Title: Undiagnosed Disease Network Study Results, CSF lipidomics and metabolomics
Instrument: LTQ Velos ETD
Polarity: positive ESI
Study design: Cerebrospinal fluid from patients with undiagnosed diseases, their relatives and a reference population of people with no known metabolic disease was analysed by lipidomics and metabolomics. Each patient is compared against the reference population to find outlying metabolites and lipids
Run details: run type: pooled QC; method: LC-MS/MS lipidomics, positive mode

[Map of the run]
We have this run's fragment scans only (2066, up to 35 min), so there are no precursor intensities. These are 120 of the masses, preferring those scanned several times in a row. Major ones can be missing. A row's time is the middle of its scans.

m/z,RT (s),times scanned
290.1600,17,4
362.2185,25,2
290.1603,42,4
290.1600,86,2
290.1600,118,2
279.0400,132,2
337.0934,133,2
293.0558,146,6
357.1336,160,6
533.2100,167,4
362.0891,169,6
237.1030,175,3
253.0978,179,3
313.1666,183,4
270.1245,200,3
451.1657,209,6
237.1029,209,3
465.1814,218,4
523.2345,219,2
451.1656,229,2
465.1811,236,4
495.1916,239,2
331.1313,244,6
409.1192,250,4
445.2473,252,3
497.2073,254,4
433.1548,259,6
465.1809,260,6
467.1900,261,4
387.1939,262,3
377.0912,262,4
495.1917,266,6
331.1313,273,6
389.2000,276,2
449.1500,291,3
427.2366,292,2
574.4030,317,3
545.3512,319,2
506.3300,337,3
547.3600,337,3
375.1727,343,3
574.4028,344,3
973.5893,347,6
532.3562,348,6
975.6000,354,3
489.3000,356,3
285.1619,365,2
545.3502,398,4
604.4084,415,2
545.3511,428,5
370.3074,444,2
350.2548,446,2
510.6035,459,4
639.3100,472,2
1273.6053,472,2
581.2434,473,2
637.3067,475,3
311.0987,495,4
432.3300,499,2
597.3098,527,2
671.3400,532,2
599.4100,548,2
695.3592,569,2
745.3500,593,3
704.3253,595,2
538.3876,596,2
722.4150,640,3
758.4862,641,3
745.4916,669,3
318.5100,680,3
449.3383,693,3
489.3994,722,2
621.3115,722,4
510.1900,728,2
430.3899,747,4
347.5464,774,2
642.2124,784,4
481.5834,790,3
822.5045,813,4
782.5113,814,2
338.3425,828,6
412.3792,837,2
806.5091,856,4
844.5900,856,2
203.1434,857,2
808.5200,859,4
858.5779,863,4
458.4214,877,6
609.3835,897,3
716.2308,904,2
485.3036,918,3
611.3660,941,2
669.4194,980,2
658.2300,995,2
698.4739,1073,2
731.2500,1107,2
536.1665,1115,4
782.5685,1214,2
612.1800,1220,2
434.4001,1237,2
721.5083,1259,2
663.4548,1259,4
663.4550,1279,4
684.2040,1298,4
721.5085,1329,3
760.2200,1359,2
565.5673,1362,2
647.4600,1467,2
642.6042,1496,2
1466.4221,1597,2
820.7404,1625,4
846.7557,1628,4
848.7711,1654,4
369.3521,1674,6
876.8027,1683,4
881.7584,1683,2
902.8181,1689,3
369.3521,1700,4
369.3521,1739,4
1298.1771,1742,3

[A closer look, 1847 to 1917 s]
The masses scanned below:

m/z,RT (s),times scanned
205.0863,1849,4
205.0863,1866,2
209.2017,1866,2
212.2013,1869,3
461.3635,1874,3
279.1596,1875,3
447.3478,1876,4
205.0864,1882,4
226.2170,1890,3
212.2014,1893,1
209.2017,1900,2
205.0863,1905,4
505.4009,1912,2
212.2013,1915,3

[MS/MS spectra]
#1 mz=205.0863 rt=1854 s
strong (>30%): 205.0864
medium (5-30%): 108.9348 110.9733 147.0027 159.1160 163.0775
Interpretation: Tentative composition C12H13O3+. This scan alone may not settle the call.

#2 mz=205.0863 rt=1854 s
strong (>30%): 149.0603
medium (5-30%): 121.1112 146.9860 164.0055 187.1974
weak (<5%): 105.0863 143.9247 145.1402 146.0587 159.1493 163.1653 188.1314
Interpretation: Tentative composition C12H13O3+. Confidence 0.82.
Peak formulas, by exact mass: 149.0603 C9H9O2+ (C3H4O lost)

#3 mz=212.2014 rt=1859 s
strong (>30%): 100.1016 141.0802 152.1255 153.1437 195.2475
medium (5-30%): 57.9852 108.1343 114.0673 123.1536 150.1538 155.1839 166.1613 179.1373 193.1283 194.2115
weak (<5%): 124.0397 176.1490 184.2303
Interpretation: Tentative composition C13H26NO+. Some main peaks are unassigned, so the spectrum may be mixed.

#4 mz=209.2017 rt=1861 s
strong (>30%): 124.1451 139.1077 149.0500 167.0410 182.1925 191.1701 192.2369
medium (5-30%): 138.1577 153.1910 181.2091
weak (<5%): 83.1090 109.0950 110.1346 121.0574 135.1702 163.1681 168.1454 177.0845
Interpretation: Reads as siloxane background ion. This scan alone may not settle the call. Confidence 0.92.

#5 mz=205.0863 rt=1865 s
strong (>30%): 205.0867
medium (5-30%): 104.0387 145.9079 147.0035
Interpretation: Tentative composition C12H13O3+. This scan alone may not settle the call.

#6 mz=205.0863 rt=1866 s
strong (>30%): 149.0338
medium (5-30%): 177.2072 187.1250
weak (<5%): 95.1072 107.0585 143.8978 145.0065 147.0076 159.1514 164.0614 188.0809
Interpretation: Composition C12H13O3+; not identified further. This scan alone may not settle the call. Some main peaks are unassigned, so the spectrum may be mixed.

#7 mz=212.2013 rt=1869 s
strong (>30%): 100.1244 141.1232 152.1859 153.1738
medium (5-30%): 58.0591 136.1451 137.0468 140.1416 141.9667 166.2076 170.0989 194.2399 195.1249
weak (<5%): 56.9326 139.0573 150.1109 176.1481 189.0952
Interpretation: Tentative composition C13H26NO+. This scan alone may not settle the call.

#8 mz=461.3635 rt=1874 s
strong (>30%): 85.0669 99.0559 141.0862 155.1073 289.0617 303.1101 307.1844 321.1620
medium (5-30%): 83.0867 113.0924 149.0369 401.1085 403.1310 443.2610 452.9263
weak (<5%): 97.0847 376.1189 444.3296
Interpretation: Tentative composition C29H49O4+. This ion alone may not settle the call. Some main peaks are unassigned, so the spectrum may be mixed.

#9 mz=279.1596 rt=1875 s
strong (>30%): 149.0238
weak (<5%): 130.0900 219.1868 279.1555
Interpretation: Ion C16H23O4+, likely [M+H]+ of C16H22O4; structure open. Confidence 0.77. Likely class: Benzene and substituted derivatives.
Ranked candidates for C16H22O4 [M+H]+: 27% Dibutyl phthalate, CCCCOC(=O)c1ccccc1C(=O)OCCCC | 7% Diisobutyl phthalate, CC(C)COC(=O)c1ccccc1C(=O)OCC(C)C | 6% Octyl hydrogen phthalate, CCCCCCCCOC(=O)c1ccccc1C(=O)O | 60% something else
Peak formulas, by exact mass: 149.0238 C8H5O3+

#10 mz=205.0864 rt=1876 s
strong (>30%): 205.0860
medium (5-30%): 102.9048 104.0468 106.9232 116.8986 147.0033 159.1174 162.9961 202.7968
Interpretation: Tentative composition C12H13O3+. This scan alone may not settle the call.

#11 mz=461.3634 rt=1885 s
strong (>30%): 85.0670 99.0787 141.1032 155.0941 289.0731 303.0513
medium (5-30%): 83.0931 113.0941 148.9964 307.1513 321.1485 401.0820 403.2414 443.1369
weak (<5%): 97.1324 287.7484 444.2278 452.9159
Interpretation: Tentative composition C29H49O4+. This ion alone may not settle the call. Some main peaks are unassigned, so the spectrum may be mixed.

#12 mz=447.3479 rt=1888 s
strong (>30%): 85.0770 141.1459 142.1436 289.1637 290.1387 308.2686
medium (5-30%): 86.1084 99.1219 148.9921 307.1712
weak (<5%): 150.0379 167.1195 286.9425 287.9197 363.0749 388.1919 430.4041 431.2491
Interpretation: Tentative composition C28H47O4+. This scan alone may not settle the call. Some main peaks are unassigned, so the spectrum may be mixed.

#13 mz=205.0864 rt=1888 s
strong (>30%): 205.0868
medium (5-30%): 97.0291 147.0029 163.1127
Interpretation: Tentative composition C12H13O3+. This scan alone may not settle the call.

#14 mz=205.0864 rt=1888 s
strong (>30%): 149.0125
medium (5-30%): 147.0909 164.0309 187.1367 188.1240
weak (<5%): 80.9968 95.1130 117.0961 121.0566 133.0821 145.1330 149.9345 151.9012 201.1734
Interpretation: Tentative composition C12H13O3+. This scan alone may not settle the call. Some main peaks are unassigned, so the spectrum may be mixed.

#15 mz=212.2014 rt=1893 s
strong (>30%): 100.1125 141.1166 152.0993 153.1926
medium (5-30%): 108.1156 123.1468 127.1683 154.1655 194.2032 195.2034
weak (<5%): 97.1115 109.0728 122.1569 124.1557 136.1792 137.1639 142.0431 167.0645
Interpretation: Tentative composition C13H26NO+.

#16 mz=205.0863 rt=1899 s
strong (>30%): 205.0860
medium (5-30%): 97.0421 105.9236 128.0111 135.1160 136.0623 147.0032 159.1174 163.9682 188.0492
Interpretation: Tentative composition C12H13O3+. This scan alone may not settle the call.

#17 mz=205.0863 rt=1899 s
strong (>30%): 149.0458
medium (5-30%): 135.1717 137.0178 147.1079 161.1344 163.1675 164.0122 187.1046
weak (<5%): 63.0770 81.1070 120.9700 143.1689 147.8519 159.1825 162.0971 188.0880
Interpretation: Tentative composition C12H13O3+. This scan alone may not settle the call. Some main peaks are unassigned, so the spectrum may be mixed.

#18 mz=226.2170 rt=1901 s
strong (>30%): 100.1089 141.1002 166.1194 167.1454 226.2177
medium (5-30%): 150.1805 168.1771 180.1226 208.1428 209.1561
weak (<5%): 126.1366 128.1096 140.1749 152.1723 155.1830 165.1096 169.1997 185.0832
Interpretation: Tentative composition C14H28NO+. This scan alone may not settle the call. Some main peaks are unassigned, so the spectrum may be mixed.

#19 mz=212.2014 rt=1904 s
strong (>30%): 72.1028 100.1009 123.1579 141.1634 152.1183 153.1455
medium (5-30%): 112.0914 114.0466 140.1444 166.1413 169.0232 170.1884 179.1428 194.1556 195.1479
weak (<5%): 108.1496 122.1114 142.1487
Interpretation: Tentative composition C13H26NO+.

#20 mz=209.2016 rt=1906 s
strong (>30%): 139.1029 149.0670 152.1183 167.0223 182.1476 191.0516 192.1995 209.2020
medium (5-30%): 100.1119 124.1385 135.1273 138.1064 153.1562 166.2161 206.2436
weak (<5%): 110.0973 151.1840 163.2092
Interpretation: Tentative composition C13H25N2+. This scan alone may not settle the call.

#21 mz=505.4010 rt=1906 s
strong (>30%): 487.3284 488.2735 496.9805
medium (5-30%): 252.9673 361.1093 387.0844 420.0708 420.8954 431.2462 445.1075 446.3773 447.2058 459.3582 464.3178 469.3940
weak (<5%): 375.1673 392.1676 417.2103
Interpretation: Tentative composition C30H53N2O4+. This scan alone may not settle the call. Some main peaks are unassigned, so the spectrum may be mixed.

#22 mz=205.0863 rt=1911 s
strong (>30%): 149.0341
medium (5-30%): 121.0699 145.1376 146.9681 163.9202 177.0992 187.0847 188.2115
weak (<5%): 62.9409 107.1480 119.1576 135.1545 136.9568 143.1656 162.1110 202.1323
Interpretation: Tentative composition C12H13O3+. This scan alone may not settle the call. Some main peaks are unassigned, so the spectrum may be mixed.

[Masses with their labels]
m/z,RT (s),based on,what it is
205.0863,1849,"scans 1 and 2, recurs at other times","tentatively C12H13O3+ (perhaps background, or a peak's tail)"
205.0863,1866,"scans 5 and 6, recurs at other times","tentatively C12H13O3+ (perhaps background, or a peak's tail)"
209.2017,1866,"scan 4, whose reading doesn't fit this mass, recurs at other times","not assigned (perhaps background, or a peak's tail)"
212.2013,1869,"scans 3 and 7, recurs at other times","tentatively C13H26NO+ (the spectrum may be mixed) (perhaps background, or a peak's tail)"
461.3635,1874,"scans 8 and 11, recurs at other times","tentatively C29H49O4+ (the spectrum may be mixed) (perhaps background, or a peak's tail)"
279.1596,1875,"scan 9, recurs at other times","probably C16H22O4 [M+H]+ (perhaps background, or a peak's tail)"
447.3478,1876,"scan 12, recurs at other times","tentatively C28H47O4+ (the spectrum may be mixed) (perhaps background, or a peak's tail)"
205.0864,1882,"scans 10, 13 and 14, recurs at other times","tentatively C12H13O3+ (perhaps background, or a peak's tail)"
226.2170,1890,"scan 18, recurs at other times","tentatively C14H28NO+ (the spectrum may be mixed) (perhaps background, or a peak's tail)"
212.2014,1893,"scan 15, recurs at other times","tentatively C13H26NO+ (perhaps background, or a peak's tail)"
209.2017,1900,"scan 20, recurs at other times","tentatively C13H25N2+ (perhaps background, or a peak's tail)"
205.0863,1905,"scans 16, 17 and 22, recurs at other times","tentatively C12H13O3+ (perhaps background, or a peak's tail)"
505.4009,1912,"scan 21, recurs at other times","tentatively C30H53N2O4+ (the spectrum may be mixed) (perhaps background, or a peak's tail)"
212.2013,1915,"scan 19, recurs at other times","tentatively C13H26NO+ (perhaps background, or a peak's tail)"